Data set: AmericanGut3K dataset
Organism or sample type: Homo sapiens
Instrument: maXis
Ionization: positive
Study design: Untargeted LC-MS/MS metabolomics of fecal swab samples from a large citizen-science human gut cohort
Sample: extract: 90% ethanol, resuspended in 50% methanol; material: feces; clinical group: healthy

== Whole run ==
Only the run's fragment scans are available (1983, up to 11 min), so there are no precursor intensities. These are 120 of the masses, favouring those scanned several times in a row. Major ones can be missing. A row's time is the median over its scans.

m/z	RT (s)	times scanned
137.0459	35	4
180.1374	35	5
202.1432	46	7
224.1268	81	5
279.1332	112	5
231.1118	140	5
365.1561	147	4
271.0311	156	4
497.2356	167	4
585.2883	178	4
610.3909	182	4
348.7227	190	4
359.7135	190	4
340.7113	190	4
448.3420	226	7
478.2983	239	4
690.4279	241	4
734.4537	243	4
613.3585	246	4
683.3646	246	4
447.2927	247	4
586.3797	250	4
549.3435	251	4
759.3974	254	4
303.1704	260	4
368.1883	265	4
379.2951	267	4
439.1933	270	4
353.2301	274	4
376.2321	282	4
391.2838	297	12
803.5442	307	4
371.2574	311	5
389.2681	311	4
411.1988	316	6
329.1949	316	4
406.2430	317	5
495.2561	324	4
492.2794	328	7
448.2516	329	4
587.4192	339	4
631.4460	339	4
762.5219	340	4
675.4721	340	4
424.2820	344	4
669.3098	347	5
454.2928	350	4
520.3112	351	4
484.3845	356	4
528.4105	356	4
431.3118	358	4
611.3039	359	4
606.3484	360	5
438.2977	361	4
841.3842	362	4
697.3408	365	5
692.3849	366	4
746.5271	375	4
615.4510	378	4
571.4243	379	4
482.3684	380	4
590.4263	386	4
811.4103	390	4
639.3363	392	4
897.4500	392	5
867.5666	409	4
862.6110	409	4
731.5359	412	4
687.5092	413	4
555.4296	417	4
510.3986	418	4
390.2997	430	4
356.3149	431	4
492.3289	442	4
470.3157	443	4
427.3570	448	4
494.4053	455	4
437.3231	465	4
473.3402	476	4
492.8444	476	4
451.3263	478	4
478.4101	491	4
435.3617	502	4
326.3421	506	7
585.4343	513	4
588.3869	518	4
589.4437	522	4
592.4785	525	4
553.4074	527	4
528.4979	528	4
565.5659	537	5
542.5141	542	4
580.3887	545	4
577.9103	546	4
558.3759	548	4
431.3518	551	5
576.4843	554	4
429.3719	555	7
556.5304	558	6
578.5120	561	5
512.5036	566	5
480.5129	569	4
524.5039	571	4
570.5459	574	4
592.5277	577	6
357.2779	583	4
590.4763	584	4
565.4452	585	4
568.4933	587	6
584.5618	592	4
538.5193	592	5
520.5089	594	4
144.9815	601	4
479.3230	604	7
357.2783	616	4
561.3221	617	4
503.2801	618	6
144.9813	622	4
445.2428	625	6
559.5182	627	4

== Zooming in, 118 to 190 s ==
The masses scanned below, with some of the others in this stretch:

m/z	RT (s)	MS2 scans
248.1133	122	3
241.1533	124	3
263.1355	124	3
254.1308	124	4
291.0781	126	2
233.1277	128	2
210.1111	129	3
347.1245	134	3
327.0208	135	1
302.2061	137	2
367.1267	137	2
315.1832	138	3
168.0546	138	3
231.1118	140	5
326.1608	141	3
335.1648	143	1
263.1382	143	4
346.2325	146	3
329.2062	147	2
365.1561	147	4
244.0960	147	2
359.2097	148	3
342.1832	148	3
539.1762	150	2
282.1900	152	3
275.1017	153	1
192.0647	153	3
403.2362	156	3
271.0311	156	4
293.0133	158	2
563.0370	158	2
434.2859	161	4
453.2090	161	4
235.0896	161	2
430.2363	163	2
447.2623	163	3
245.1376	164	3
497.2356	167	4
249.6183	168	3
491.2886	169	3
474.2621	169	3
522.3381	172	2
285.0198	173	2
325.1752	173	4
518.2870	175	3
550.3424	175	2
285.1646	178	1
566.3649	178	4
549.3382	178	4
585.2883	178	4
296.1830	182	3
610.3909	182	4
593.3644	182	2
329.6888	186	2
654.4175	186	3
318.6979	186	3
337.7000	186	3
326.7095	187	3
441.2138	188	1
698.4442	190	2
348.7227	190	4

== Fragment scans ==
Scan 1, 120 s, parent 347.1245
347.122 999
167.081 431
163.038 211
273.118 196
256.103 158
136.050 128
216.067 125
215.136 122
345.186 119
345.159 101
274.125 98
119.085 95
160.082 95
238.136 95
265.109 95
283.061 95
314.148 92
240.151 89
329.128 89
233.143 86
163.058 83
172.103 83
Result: Ion formula probably C20H20NaO4+. This ion alone may not settle the call.

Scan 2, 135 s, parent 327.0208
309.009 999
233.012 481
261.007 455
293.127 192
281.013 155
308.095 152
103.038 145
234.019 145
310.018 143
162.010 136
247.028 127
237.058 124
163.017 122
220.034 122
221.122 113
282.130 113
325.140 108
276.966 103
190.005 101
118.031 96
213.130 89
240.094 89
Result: Tentatively Pyrithiobac, COc1cc(OC)nc(Sc2cccc(Cl)c2C(=O)O)n1 (C13H11ClN2O4S, [M+H]+). (p = 0.58).
Fragment ions: 310.018 C13H11ClN2O3S+• | 309.009 C13H10ClN2O3S+ | 281.013 C12H10ClN2O2S+ | 261.007 C12H6ClN2O3+ | 234.019 C11H7ClN2O2+• | 190.005 C10H5ClNO+ | 162.010 C9H5ClN+ | 118.031 C4H8NOS+ | 103.038 C4H7O3+
Chance of each structure for C13H11ClN2O4S [M+H]+: 0.58 Pyrithiobac, COc1cc(OC)nc(Sc2cccc(Cl)c2C(=O)O)n1 | 0.42 something else

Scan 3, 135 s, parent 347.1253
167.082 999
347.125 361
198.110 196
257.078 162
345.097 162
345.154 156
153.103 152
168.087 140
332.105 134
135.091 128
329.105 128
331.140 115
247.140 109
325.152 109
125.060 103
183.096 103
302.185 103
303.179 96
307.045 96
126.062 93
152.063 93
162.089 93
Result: Ion formula probably C20H20NaO4+.

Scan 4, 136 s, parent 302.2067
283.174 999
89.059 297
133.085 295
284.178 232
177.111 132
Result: Likely magnesium adduct ion: MgC16H31O2Na+. (p = 0.53)

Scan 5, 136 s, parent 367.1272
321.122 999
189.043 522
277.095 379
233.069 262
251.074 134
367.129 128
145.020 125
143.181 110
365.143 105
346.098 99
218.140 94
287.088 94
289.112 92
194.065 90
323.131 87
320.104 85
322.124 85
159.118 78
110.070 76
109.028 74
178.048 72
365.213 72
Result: Ion formula probably C20H19N2O5+. This scan alone may not settle the call. (p = 0.77).
Fragment ions: 367.129 C20H19N2O5+ (precursor) | 321.122 C19H17N2O3+ | 287.088 C16H15O5+ | 277.095 C17H13N2O2+ | 233.069 C15H9N2O+ | 109.028 C6H5O2+

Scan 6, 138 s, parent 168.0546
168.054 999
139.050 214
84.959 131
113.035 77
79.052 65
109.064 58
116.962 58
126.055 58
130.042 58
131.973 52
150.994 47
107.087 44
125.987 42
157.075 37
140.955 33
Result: Fragments with one fitting formula: 126.055 C6H8NO2+. No formula scored well. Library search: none.

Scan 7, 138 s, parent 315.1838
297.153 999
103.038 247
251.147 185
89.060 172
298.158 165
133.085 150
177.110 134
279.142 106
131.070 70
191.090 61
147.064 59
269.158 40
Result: Likely magnesium adduct ion: MgC15H31O3S+. (p = 0.50)

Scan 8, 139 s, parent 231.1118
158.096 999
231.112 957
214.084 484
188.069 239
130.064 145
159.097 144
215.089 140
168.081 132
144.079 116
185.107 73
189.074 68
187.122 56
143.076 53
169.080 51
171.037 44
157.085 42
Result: Likely Tetrahydroharman-3-carboxylic acid, CC1NC(C(=O)O)Cc2c1[nH]c1ccccc21 (C13H14N2O2, [M+H]+). (p = 0.72).
Fragment ions: 231.112 C13H15N2O2+ (precursor) | 188.069 C11H10NO2+ | 187.122 C12H15N2+ | 185.107 C12H13N2+ | 168.081 C12H10N+ | 158.096 C11H12N+ | 144.079 C10H10N+ | 130.064 C9H8N+ indolylmethyl (quinolinium)
Chance of each structure for C13H14N2O2 [M+H]+: 0.72 Tetrahydroharman-3-carboxylic acid, CC1NC(C(=O)O)Cc2c1[nH]c1ccccc21 | 0.28 something else

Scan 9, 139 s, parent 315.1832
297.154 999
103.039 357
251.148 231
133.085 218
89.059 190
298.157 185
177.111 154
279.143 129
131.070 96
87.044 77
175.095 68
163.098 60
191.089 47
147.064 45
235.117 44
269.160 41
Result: Likely magnesium adduct ion: MgC15H31O3S+. (p = 0.50)

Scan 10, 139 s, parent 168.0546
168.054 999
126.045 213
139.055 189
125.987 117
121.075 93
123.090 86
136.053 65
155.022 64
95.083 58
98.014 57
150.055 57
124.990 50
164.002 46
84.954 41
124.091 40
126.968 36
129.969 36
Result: Neutral losses: C2H2O to 126.045. No formula scored well. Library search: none.

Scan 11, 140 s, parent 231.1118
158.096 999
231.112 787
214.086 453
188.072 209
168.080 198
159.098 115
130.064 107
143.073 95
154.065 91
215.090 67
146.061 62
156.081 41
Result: Tetrahydroharman-3-carboxylic acid, C13H14N2O2, [M+H]+, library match (level 2). SMILES CC1NC(C(=O)O)Cc2c1[nH]c1ccccc21. (Alkaloids and derivatives > Harmala alkaloids).
Fragment ions: 231.112 C13H15N2O2+ (precursor) | 214.086 C13H12NO2+ | 168.080 C12H10N+ | 158.096 C11H12N+ | 154.065 C11H8N+ | 130.064 C9H8N+ indolylmethyl (quinolinium)

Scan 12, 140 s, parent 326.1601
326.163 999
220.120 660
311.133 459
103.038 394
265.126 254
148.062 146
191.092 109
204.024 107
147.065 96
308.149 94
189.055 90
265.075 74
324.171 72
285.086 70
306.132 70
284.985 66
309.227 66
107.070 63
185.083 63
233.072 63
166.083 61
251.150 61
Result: Neutral losses: H2O to 308.149. Fragments with one fitting formula: 107.070 C4H11O3+, 103.038 C4H7O3+. No formula scored well. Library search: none.

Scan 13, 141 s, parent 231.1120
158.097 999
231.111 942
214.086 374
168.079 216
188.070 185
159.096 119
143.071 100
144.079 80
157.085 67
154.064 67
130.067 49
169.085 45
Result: Neutral formula C13H14N2O2 ([M+H]+); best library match Tetrahydroharman-3-carboxylic acid, SMILES CC1NC(C(=O)O)Cc2c1[nH]c1ccccc21. Class: Alkaloids and derivatives / Harmala alkaloids.
Fragment ions: 231.111 C13H15N2O2+ (precursor) | 214.086 C13H12NO2+ | 188.070 C11H10NO2+ | 154.064 C11H8N+ | 144.079 C10H10N+ | 143.071 C10H9N+•

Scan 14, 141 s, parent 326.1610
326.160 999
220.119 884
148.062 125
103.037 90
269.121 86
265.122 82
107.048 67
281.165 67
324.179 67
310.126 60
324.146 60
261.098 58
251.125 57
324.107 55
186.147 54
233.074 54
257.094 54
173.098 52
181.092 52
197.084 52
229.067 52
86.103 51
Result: Ion formula probably C17H20N5O2+. (p = 0.55).
Fragment ions: 326.160 C17H20N5O2+ (precursor) | 220.119 C10H14N5O+ | 148.062 C8H8N2O+• | 107.048 C7H7O+

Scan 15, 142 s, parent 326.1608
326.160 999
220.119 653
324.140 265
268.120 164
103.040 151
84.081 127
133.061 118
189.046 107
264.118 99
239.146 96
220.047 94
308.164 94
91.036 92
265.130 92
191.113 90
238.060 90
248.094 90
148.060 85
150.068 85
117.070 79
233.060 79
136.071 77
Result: Fragments with one fitting formula: 117.070 C9H9+, 84.081 C5H10N+. No formula scored well. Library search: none.

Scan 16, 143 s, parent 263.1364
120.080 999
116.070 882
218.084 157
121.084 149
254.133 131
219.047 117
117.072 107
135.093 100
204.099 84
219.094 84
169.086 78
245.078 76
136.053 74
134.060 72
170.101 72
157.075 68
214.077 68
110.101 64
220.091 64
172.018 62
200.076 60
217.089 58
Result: Fragments with one fitting formula: 169.086 C9H13O3+, 120.080 C8H10N+, 116.070 C5H10NO2+. No formula scored well. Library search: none.

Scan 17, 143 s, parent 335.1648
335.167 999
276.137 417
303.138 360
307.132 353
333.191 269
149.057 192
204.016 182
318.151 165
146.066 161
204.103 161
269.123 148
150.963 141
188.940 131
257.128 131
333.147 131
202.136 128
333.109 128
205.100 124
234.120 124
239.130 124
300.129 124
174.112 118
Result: Neutral losses: C2H4 to 307.132, CH4O to 303.138. No formula scored well. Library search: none.

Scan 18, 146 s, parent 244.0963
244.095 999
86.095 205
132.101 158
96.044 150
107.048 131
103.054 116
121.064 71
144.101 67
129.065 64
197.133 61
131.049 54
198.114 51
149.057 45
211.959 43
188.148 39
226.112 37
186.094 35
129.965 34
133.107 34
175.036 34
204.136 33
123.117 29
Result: Ion C14H14NO3+, likely [M+H]+ of C14H13NO3; structure open.

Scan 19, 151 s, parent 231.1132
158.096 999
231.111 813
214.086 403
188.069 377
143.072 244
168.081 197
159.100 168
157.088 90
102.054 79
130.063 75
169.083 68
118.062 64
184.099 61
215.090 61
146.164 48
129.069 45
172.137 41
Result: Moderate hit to Tetrahydroharman-3-carboxylic acid, c1ccc2[nH]c3c(c2c1)CC(C(=O)O)NC3C; C13H14N2O2 as [M+H]+. The formula is firmer than the structure.
Fragment ions: 231.111 C13H15N2O2+ (precursor) | 214.086 C13H12NO2+ | 188.069 C11H10NO2+ | 158.096 C11H12N+ | 143.072 C10H9N+• | 102.054 C4H8NO2+

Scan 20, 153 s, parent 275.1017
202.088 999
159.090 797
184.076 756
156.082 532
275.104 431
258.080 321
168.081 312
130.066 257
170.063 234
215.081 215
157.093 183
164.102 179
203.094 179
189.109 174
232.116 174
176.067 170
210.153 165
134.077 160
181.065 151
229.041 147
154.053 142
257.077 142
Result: Fragments with one fitting formula: 159.090 C10H11N2+. No formula scored well. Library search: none.

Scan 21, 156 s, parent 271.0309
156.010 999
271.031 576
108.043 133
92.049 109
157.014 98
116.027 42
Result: Neutral formula C9H10N4O2S2 ([M+H]+); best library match sulfamethizole, SMILES Cc1nnc(NS(=O)(=O)c2ccc(N)cc2)s1. Compound class: Benzene and substituted derivatives.
Fragment ions: 271.031 C9H11N4O2S2+ (precursor) | 156.010 C6H6NO2S+ (*S(=O)(=O)c1ccc(N)cc1) | 116.027 C3H6N3S+ | 108.043 C6H6NO+ | 92.049 C6H6N+ (*c1ccc(N)cc1)

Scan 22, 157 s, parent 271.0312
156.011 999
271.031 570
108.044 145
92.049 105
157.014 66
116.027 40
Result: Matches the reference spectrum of sulfamethizole. Formula C9H10N4O2S2, ion [M+H]+, structure Cc1nnc(NS(=O)(=O)c2ccc(N)cc2)s1.
Fragment ions: 271.031 C9H11N4O2S2+ (precursor) | 156.011 C6H6NO2S+ (*S(=O)(=O)c1ccc(N)cc1) | 116.027 C3H6N3S+ | 108.044 C6H6NO+ | 92.049 C6H6N+ (*c1ccc(N)cc1)

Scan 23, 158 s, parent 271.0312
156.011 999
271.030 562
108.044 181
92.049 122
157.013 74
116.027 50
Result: [M+H]+, C9H10N4O2S2, Cc1nnc(NS(=O)(=O)c2ccc(N)cc2)s1, sulfamethizole [level 2]. Belongs to Benzenoids / Benzene and substituted derivatives.
Fragment ions: 271.030 C9H11N4O2S2+ (precursor) | 156.011 C6H6NO2S+ (*S(=O)(=O)c1ccc(N)cc1) | 116.027 C3H6N3S+ | 108.044 C6H6NO+ | 92.049 C6H6N+ (*c1ccc(N)cc1)

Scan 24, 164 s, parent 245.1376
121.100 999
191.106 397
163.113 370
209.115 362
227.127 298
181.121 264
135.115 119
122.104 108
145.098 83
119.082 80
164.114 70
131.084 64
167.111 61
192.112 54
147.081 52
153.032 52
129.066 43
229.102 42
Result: Composition C12H21O5+; not identified further. This ion alone may not settle the call. (p = 0.95).
Fragment ions: 227.127 C12H19O4+ | 209.115 C12H17O3+ | 191.106 C12H15O2+ | 181.121 C11H17O2+ | 147.081 C10H11O+ | 121.100 C9H13+

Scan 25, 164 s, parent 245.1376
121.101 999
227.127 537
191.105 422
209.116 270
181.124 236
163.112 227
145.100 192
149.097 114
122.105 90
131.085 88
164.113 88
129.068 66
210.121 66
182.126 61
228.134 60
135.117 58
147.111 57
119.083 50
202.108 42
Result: Ion C12H21O5+, likely [M+H]+ of C12H20O5; structure open. (p = 0.96).
Fragment ions: 227.127 C12H19O4+ | 209.116 C12H17O3+ | 191.105 C12H15O2+ | 163.112 C11H15O+ | 145.100 C11H13+ | 135.117 C10H15+ | 131.085 C10H11+ | 121.101 C9H13+

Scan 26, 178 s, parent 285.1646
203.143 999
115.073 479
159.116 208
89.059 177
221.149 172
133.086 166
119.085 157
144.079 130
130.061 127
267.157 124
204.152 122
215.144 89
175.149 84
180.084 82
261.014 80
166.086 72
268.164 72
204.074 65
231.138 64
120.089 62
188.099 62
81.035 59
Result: Fragments with one fitting formula: 159.116 C12H15+, 119.085 C9H11+, 89.059 C4H9O2+. No formula scored well. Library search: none.

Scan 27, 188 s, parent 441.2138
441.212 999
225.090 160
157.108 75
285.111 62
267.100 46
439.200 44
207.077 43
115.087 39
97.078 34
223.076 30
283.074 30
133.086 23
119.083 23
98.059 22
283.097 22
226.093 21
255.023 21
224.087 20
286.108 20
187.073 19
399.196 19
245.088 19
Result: Ion C23H29N4O5+, likely [M+H]+ of C23H28N4O5; structure open. This scan alone may not settle the call. (p = 0.71).
Fragment ions: 441.212 C23H29N4O5+ (precursor) | 285.111 C17H17O4+ | 283.097 C17H15O4+ | 283.074 C20H11O2+ | 267.100 C17H15O3+ | 245.088 C8H13N4O5+ | 225.090 C15H13O2+ | 223.076 C15H11O2+ | 207.077 C13H9N3+• | 187.073 C10H9N3O+• | 157.108 C6H13N4O+ | 115.087 C5H11N2O+ | 98.059 C5H8NO+

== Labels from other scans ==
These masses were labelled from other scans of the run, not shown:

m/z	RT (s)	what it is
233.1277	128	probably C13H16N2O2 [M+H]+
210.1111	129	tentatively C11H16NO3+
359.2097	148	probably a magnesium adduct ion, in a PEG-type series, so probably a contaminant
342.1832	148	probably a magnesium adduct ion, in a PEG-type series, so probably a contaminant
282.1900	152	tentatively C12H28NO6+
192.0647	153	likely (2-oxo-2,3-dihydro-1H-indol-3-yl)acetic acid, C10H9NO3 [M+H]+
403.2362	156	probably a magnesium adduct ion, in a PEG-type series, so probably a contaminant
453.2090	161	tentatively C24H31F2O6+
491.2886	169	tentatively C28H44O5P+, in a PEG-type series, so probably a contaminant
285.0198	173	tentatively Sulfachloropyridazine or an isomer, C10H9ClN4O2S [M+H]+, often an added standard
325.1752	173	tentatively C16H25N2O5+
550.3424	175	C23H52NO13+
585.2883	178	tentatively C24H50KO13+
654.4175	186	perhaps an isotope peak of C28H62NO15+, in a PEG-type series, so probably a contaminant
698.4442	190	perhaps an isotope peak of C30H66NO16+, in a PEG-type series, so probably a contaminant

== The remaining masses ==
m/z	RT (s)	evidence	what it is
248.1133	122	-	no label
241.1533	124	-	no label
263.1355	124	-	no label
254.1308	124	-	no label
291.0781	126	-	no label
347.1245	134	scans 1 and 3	tentatively C20H20NaO4+
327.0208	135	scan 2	tentatively Pyrithiobac, C13H11ClN2O4S [M+H]+
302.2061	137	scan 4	probably a magnesium adduct ion
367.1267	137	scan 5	tentatively C20H19N2O5+
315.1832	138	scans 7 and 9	probably a magnesium adduct ion, in a PEG-type series, so probably a contaminant
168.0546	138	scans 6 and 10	no label
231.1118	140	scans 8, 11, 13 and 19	likely Tetrahydroharman-3-carboxylic acid, C13H14N2O2 [M+H]+
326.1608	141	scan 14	tentatively C17H20N5O2+
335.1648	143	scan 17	no label
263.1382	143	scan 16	no label
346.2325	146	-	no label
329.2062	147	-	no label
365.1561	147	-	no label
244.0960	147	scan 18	probably C14H13NO3 [M+H]+
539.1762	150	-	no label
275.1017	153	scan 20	no label
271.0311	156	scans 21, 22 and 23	putatively sulfamethizole, C9H10N4O2S2 [M+H]+, often an added standard
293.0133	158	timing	probably [M+Na]+ of the molecule that gives 271.0311 (putatively sulfamethizole), often an added standard
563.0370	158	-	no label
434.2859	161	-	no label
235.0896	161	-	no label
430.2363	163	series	likely an ethoxylated polymer, in a series with steps of C2H4O
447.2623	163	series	likely an ethoxylated polymer, in a series with steps of C2H4O
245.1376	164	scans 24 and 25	probably C12H20O5 [M+H]+
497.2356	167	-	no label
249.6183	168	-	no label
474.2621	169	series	likely an ethoxylated polymer, in a series with steps of C2H4O
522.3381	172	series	likely an ethoxylated polymer, in a series with steps of C2H4O
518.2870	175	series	likely an ethoxylated polymer, in a series with steps of C2H4O
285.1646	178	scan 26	no label
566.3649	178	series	likely an ethoxylated polymer, in a series with steps of C2H4O
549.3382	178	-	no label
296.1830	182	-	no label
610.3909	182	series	likely an ethoxylated polymer, in a series with steps of C2H4O
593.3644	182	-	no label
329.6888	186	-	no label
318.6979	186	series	likely an ethoxylated polymer, in a series with steps of C2H4O
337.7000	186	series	likely an ethoxylated polymer, in a series with steps of C2H4O
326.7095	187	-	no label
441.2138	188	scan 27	probably C23H28N4O5 [M+H]+
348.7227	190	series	likely an ethoxylated polymer, in a series with steps of C2H4O

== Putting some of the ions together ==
- At 156 s, 2 masses probably come from one molecule, putatively sulfamethizole (C9H10N4O2S2), often an added standard: 271.0311 [M+H]+ and 293.0133 [M+Na]+.